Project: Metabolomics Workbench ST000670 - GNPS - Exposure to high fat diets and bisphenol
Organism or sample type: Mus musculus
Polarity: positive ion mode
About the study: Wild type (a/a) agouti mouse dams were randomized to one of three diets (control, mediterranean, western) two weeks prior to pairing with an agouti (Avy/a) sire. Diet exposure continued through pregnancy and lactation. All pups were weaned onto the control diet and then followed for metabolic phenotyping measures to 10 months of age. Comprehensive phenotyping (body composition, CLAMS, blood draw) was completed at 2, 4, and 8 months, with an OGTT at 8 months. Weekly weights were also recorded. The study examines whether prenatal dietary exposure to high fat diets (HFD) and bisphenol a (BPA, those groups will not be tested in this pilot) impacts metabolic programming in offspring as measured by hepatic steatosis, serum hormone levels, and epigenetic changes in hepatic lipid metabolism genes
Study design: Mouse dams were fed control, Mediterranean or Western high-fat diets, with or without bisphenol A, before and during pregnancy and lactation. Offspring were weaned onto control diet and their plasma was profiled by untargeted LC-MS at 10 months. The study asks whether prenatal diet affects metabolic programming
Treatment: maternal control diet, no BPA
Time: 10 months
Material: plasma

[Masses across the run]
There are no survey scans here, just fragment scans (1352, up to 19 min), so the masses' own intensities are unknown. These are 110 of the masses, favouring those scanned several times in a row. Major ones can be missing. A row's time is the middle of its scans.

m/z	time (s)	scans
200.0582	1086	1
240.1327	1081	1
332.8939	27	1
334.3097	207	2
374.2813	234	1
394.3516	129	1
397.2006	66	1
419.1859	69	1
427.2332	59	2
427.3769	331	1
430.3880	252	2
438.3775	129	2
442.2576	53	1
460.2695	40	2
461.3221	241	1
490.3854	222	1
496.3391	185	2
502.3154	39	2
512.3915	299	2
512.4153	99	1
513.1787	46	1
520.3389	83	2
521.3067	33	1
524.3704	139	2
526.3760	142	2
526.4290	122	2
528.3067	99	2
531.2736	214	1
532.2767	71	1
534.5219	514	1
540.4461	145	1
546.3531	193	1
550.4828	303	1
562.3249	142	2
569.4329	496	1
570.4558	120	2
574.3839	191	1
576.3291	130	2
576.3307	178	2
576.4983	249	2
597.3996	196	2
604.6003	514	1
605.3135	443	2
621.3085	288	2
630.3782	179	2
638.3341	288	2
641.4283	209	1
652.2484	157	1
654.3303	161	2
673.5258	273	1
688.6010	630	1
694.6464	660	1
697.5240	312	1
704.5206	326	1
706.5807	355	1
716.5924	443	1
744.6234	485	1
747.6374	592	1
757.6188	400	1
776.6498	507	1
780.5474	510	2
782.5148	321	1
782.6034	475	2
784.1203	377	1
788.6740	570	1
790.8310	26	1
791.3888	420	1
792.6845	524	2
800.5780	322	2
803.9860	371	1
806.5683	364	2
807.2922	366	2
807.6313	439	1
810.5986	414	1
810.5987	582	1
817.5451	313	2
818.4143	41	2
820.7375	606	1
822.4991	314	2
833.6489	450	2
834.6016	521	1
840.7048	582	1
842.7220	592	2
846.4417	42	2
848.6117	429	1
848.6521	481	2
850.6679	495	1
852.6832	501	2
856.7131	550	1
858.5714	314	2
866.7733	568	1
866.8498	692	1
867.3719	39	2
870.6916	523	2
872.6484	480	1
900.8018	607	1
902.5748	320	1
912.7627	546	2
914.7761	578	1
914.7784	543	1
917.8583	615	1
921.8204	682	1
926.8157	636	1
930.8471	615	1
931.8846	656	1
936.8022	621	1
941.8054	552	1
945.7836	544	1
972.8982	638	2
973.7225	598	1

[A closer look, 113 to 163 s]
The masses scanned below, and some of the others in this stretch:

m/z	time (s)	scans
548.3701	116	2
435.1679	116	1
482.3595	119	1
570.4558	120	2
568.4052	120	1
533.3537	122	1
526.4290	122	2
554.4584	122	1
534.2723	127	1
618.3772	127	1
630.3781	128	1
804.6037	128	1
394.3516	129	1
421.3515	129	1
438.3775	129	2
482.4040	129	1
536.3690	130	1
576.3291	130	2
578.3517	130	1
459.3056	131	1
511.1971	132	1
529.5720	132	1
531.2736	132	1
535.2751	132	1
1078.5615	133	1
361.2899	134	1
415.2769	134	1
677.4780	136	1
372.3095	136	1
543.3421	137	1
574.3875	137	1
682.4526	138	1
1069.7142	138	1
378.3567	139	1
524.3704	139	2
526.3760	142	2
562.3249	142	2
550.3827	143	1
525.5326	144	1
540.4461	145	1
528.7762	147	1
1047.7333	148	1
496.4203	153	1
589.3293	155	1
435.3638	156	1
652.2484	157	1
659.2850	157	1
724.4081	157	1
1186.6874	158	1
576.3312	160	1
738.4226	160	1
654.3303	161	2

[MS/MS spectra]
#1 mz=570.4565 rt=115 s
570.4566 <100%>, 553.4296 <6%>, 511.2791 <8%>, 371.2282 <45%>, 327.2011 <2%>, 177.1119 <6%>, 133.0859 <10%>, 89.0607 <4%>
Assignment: Likely formula C29H60O9 ([M+NH4]+, ion C29H64NO9+). (p = 0.96). Class: Organooxygen compounds.
Peaks: 89.0607 = C4H9O2+; 133.0859 = C6H13O3+; 177.1119 = C8H17O4+; 327.2011 = C14H31O8+; 371.2282 = C16H35O9+ (C13H29N lost); 553.4296 = C29H61O9+ (NH3 lost); 570.4566 = C29H64NO9+ precursor
Candidates for C29H60O9 [M+NH4]+, with the chance of each: CCCCCCCCCCCC(C)OCCOCCOCCOCCOCCOCCOCCOCCO, p=23%; CCCCCCCCCCCCCOCCOCCOCCOCCOCCOCCOCCOCCO, p=6%; CCCCCCC(CCCCCC)OCCOCCOCCOCCOCCOCCOCCOCCO (in silico), p=3%; none of these, p=68%

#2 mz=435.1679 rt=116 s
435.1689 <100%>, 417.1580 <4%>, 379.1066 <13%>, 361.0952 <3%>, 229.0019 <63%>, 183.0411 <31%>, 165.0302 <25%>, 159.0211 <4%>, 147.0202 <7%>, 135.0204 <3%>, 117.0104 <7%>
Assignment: Likely formula C19H32O7P2 ([M+H]+, ion C19H33O7P2+). (p = 0.95). Class: Benzene and substituted derivatives.
Peaks: 135.0204 = C4H8O3P+; 147.0202 = C5H8O3P+; 159.0211 = C6H8O3P+; 229.0019 = C5H11O6P2+; 361.0952 = C15H23O6P2+ (C4H10O lost); 379.1066 = C15H25O7P2+ (C4H8 lost); 417.1580 = C19H31O6P2+ (H2O lost); 435.1689 = C19H33O7P2+ precursor
Candidates for C19H32O7P2 [M+H]+, with the chance of each: CC(C)(C)c1ccc(OP2OCC(CO)(COP(O)O)CO2)c(C(C)(C)C)c1 (in silico), p=20%; none of these, p=80%

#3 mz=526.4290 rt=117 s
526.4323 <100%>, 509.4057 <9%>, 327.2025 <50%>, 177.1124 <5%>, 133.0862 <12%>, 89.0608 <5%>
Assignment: Likely formula C27H56O8 ([M+NH4]+, ion C27H60NO8+). (p = 0.92). Class: Organooxygen compounds.
Peaks: 327.2025 = C14H31O8+ (C13H29N lost); 509.4057 = C27H57O8+ (NH3 lost); 526.4323 = C27H60NO8+ precursor

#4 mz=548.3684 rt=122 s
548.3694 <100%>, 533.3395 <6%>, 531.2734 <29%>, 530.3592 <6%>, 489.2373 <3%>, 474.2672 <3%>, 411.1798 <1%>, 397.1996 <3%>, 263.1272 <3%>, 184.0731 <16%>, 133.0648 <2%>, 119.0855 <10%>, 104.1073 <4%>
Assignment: [M+H]+ of LPC 20:2, C28H54NO7P (rule-based lipid annotation).
Peaks: 104.1073 = C5H14NO+; 119.0855 = C9H11+; 133.0648 = C9H9O+; 184.0731 = C5H15NO4P+; 263.1272 = C15H19O4+; 530.3592 = C28H53NO6P+ (H2O lost); 548.3694 = C28H55NO7P+ precursor

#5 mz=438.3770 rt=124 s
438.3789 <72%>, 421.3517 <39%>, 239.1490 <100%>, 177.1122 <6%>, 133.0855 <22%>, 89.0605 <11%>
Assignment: Likely formula C23H48O6 ([M+NH4]+, ion C23H52NO6+). (p = 0.98). Class: Organooxygen compounds.
Peaks: 239.1490 = C10H23O6+ (C13H29N lost); 421.3517 = C23H49O6+ (NH3 lost); 438.3789 = C23H52NO6+ precursor
Candidates for C23H48O6 [M+NH4]+, with the chance of each: 2-[2-[2-[2-(2-tridecoxyethoxy)ethoxy]ethoxy]ethoxy]ethanol, CCCCCCCCCCCCCOCCOCCOCCOCCOCCO, p=20%; CCCCCCCCCCCC(C)OCCOCCOCCOCCOCCO (in silico), p=8%; CC(C)CC(C)CCCC(C)CCOCCOCCOCCOCCOCCO, p=3%; none of these, p=69%

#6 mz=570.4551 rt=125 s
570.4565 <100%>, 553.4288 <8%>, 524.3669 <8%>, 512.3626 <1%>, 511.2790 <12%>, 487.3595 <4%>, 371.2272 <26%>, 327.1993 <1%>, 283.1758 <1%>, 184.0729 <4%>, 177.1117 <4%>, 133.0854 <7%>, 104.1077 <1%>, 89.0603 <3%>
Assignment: Likely formula C29H60O9 ([M+NH4]+, ion C29H64NO9+). (p = 0.92).
Peaks: 89.0603 = C4H9O2+; 133.0854 = C6H13O3+; 177.1117 = C8H17O4+; 283.1758 = C12H27O7+; 371.2272 = C16H35O9+ (C13H29N lost); 553.4288 = C29H61O9+ (NH3 lost); 570.4565 = C29H64NO9+ precursor
Candidates for C29H60O9 [M+NH4]+, with the chance of each: CCCCCCCCCCCC(C)OCCOCCOCCOCCOCCOCCOCCOCCO, p=23%; CCCCCCCCCCCCCOCCOCCOCCOCCOCCOCCOCCOCCO, p=6%; CCCCCCC(CCCCCC)OCCOCCOCCOCCOCCOCCOCCOCCO (in silico), p=3%; none of these, p=68%

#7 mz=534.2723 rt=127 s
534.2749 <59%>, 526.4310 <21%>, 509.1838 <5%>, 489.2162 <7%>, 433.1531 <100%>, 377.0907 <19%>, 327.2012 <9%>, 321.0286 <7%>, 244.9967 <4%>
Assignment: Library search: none. Ranked ion formulas (unconfirmed): C25H44NO9S+, score 0.19; C25H46NO7P2+, score 0.14.

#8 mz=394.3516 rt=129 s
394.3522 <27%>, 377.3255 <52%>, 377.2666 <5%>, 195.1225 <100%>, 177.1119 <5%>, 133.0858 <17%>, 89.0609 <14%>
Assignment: Likely formula C21H44O5 ([M+NH4]+, ion C21H48NO5+). (p = 0.95). Class: Organooxygen compounds.
Peaks: 195.1225 = C8H19O5+ (C13H29N lost); 377.3255 = C21H45O5+ (NH3 lost); 394.3522 = C21H48NO5+ precursor
Candidates for C21H44O5 [M+NH4]+, with the chance of each: 2-[2-[2-(2-tridecoxyethoxy)ethoxy]ethoxy]ethanol, CCCCCCCCCCCCCOCCOCCOCCOCCO, p=26%; 2-[2-[2-[2-(11-methyldodecoxy)ethoxy]ethoxy]ethoxy]ethanol, CC(C)CCCCCCCCCCOCCOCCOCCOCCO, p=3%; none of these, p=71%

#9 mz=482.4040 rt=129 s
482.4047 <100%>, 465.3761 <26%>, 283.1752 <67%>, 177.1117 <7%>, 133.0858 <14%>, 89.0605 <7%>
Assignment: Likely formula C25H52O7 ([M+NH4]+, ion C25H56NO7+). (p = 0.94). Class: Organooxygen compounds.
Peaks: 283.1752 = C12H27O7+ (C13H29N lost); 465.3761 = C25H53O7+ (NH3 lost); 482.4047 = C25H56NO7+ precursor
Candidates for C25H52O7 [M+NH4]+, with the chance of each: CCCCCCCCCCCCCOCCOCCOCCOCCOCCOCCO, p=22%; CCCCCCCCCCCC(C)OCCOCCOCCOCCOCCOCCO (in silico), p=10%; none of these, p=68%

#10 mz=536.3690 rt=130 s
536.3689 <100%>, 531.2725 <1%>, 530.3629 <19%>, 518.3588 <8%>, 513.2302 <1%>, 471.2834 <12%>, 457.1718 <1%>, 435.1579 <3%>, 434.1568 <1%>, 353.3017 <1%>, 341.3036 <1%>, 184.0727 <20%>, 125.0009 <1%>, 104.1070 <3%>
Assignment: lysophosphatidylcholine; LPC 19:1; C27H54NO7P; [M+H]+. Double-bond position and branching are not determined.
Peaks: 104.1070 = C5H14NO+; 184.0727 = C5H15NO4P+; 341.3036 = C21H41O3+ (C6H14NO4P lost); 518.3588 = C27H53NO6P+ (H2O lost); 536.3689 = C27H55NO7P+ precursor

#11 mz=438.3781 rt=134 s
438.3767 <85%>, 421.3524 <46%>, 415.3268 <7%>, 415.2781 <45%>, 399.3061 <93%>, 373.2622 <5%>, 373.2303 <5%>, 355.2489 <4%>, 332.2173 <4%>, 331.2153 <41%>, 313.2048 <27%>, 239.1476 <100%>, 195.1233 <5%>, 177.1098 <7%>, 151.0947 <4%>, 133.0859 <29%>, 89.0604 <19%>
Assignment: Ion formula probably C23H52NO6+. A better scan would help confirm this.

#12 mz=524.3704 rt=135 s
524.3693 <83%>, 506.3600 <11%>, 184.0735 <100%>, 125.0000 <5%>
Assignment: Composition C26H55NO7P+; not identified further. (p = 1.00). Class: Glycerophospholipids.
Peaks: 125.0000 = C2H6O4P+; 184.0735 = C5H15NO4P+; 506.3600 = C26H53NO6P+ (H2O lost); 524.3693 = C26H55NO7P+ precursor

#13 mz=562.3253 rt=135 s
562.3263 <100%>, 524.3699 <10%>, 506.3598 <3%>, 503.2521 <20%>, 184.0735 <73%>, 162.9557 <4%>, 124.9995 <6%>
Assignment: Probably LPC 18:0 or its isomer PC O-18:0, C26H54NO7P, as [M+K]+. This ion alone may not settle the call. (p = 0.88).
Peaks: 162.9557 = C2H5KO4P+; 503.2521 = C23H45KO7P+ (C3H9N lost); 506.3598 = C26H53NO6P+ (HKO lost); 562.3263 = C26H54KNO7P+ precursor

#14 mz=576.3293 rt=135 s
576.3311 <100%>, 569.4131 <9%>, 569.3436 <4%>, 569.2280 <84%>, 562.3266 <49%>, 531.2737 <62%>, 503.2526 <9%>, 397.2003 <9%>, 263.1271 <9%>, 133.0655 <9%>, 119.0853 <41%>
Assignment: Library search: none. No confident formula. Neutral losses: C2H7N to 531.2737. Fragments with one fitting formula: 119.0853 C9H11+.

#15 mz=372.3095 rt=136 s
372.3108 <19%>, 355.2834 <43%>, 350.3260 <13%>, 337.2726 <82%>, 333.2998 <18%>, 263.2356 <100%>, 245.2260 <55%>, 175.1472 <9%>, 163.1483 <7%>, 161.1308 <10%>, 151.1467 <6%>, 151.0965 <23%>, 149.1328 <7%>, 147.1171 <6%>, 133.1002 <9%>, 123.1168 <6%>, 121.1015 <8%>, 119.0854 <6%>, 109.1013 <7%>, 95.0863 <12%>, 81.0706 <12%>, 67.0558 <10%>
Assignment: Composition C21H42NO4+; not identified further. (p = 1.00). Class: Fatty Acyls.
Peaks: 81.0706 = C6H9+; 95.0863 = C7H11+; 109.1013 = C8H13+; 119.0854 = C9H11+; 121.1015 = C9H13+; 123.1168 = C9H15+; 133.1002 = C10H13+; 147.1171 = C11H15+; 149.1328 = C11H17+; 151.0965 = C6H15O4+; 163.1483 = C12H19+; 175.1472 = C13H19+; 245.2260 = C18H29+; 263.2356 = C18H31O+; 333.2998 = C19H41O4+ (C2HN lost); 337.2726 = C21H37O3+ (H2O + NH3 lost); 355.2834 = C21H39O4+ (NH3 lost); 372.3108 = C21H42NO4+ precursor

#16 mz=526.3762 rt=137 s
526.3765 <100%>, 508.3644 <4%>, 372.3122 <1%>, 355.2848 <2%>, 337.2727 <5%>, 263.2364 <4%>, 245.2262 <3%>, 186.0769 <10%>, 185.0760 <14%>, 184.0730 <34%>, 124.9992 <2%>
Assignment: Composition C26H55NO7P+; not identified further. (p = 0.93) Class: Glycerophospholipids. What was isolated is the M+2 isotope of that ion.

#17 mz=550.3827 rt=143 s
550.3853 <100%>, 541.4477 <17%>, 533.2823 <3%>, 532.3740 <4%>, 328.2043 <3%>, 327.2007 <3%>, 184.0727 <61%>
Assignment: Composition C28H57NO7P+; not identified further. (p = 1.00). Class: Glycerophospholipids.
Peaks: 184.0727 = C5H15NO4P+; 532.3740 = C28H55NO6P+ (H2O lost); 550.3853 = C28H57NO7P+ precursor

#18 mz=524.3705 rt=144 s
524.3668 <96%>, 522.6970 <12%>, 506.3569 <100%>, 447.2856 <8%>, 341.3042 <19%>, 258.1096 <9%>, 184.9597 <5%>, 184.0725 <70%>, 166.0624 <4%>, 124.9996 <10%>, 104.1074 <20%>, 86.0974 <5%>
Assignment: Appears at about the same time as scan 13, and the two masses fit one molecule, C26H54NO7P, as [M+K]+ there and [M+H]+ here. Fragments are those of a lysophosphatidylcholine. Mass fits LPC 18:0, C26H54NO7P, as [M+H]+.
Peaks: 86.0974 = C5H12N+; 104.1074 = C5H14NO+; 124.9996 = C2H6O4P+; 166.0624 = C5H13NO3P+; 184.0725 = C5H15NO4P+; 258.1096 = C8H21NO6P+; 341.3042 = C21H41O3+ (C5H14NO4P lost); 447.2856 = C23H44O6P+; 524.3668 = C26H55NO7P+ precursor

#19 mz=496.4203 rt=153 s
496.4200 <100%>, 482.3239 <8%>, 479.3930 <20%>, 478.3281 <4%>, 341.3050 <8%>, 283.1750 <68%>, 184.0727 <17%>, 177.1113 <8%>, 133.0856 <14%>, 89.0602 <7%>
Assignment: Likely formula C26H54O7 ([M+NH4]+, ion C26H58NO7+). (p = 0.97). Class: Organooxygen compounds.
Peaks: 283.1750 = C12H27O7+; 479.3930 = C26H55O7+ (NH3 lost); 496.4200 = C26H58NO7+ precursor

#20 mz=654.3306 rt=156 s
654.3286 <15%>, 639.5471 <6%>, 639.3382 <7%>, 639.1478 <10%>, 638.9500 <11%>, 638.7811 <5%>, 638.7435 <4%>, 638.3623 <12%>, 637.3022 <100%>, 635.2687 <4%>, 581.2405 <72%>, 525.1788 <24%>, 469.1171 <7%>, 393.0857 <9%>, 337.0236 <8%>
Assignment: [M+NH4]+ of C33H50O8P2; best candidate, uncertain: CC(C)(C)c1ccc(OP2(=O)OCC3(CO2)COP(=O)(Oc2ccc(C(C)(C)C)cc2C(C)(C)C)OC3)c(C(C)(C)C)c1. (p = 0.62).
Peaks: 337.0236 = C11H15O8P2+; 393.0857 = C15H23O8P2+; 469.1171 = C21H27O8P2+ (C12H27N lost); 525.1788 = C25H35O8P2+ (C8H19N lost); 581.2405 = C29H43O8P2+ (C4H11N lost); 637.3022 = C33H51O8P2+ (NH3 lost); 654.3286 = C33H54NO8P2+ precursor
Candidates for C33H50O8P2 [M+NH4]+, with the chance of each: CC(C)(C)c1ccc(OP2(=O)OCC3(CO2)COP(=O)(Oc2ccc(C(C)(C)C)cc2C(C)(C)C)OC3)c(C(C)(C)C)c1, p=62%; none of these, p=38%

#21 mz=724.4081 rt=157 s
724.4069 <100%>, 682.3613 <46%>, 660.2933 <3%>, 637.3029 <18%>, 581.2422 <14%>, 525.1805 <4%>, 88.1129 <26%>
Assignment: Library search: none. No confident formula. Neutral losses: C3H6 to 682.3613. Fragments with one fitting formula: 88.1129 C5H14N+.

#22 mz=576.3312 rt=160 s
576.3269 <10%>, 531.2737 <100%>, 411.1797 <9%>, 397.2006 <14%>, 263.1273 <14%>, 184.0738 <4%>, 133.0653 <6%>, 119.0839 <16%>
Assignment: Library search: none. Ranked ion formulas (unconfirmed): C30H51NNaO6S+, score 0.10. Neutral losses: C2H7N to 531.2737.

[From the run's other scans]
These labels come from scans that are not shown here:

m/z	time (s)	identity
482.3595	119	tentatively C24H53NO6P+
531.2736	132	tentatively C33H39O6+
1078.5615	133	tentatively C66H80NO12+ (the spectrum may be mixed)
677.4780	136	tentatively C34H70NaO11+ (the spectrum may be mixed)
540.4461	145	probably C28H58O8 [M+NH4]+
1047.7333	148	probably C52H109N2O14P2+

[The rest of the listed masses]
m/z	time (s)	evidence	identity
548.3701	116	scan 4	LPC 20:2, C28H54NO7P [M+H]+
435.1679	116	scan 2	probably C19H32O7P2 [M+H]+
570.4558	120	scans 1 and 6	probably C29H60O9 [M+NH4]+, in a PEG-type series, so probably a contaminant
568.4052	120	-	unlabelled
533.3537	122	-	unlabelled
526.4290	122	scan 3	probably C27H56O8 [M+NH4]+, in a PEG-type series, so probably a contaminant
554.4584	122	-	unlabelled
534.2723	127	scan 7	unlabelled
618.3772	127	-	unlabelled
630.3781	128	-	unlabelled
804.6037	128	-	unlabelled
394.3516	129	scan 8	probably C21H44O5 [M+NH4]+, in a PEG-type series, so probably a contaminant
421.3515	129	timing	probably [M+H]+ of the molecule that gives 438.3775 (C23H48O6), in a PEG-type series, so probably a contaminant
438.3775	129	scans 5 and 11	probably C23H48O6 [M+NH4]+, in a PEG-type series, so probably a contaminant
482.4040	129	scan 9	probably C25H52O7 [M+NH4]+, in a PEG-type series, so probably a contaminant
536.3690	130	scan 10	LPC 19:1, C27H54NO7P [M+H]+
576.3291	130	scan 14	unlabelled
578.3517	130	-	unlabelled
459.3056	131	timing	probably [M+K]+ of the molecule that gives 438.3775 (C23H48O6), in a PEG-type series, so probably a contaminant
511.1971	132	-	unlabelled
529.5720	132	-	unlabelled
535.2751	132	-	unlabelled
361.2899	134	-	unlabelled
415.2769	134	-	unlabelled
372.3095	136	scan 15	C21H42NO4+
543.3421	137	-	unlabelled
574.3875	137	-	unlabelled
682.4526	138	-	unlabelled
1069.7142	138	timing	probably [2M+Na]+ of the molecule that gives 524.3704 (LPC 18:0)
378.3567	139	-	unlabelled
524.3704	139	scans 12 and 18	LPC 18:0, C26H54NO7P [M+H]+
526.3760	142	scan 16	perhaps an isotope peak of C26H55NO7P+
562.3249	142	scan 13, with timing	probably [M+K]+ of the molecule that gives 524.3704 (LPC 18:0)
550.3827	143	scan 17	C28H57NO7P+
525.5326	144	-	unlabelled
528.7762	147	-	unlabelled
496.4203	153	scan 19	probably C26H54O7 [M+NH4]+
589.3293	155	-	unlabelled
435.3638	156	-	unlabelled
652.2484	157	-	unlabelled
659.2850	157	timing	probably [M+Na]+ of the molecule that gives 654.3303 (C33H50O8P2), usually a lab contaminant
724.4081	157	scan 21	unlabelled
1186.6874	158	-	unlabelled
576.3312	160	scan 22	unlabelled
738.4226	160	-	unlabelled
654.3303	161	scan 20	tentatively CC(C)(C)c1ccc(OP2(=O)OCC3(CO2)COP(=O)(Oc2ccc(C(C)(C)C)cc2C(C)(C)C)OC3)c(C(C)(C)C)c1, C33H50O8P2 [M+NH4]+, usually a lab contaminant

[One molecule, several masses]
- At 129 s, 3 masses probably come from one molecule, C23H48O6, in a PEG-type series, so probably a contaminant: 438.3775 [M+NH4]+, 421.3515 [M+H]+ and 459.3056 [M+K]+.
- At 139 s, 3 masses probably come from one molecule, LPC 18:0 (C26H54NO7P): 524.3704 [M+H]+, 562.3249 [M+K]+ and 1069.7142 [2M+Na]+.
- At 161 s, 2 masses probably come from one molecule, tentatively CC(C)(C)c1ccc(OP2(=O)OCC3(CO2)COP(=O)(Oc2ccc(C(C)(C)C)cc2C(C)(C)C)OC3)c(C(C)(C)C)c1 (C33H50O8P2), usually a lab contaminant: 654.3303 [M+NH4]+ and 659.2850 [M+Na]+.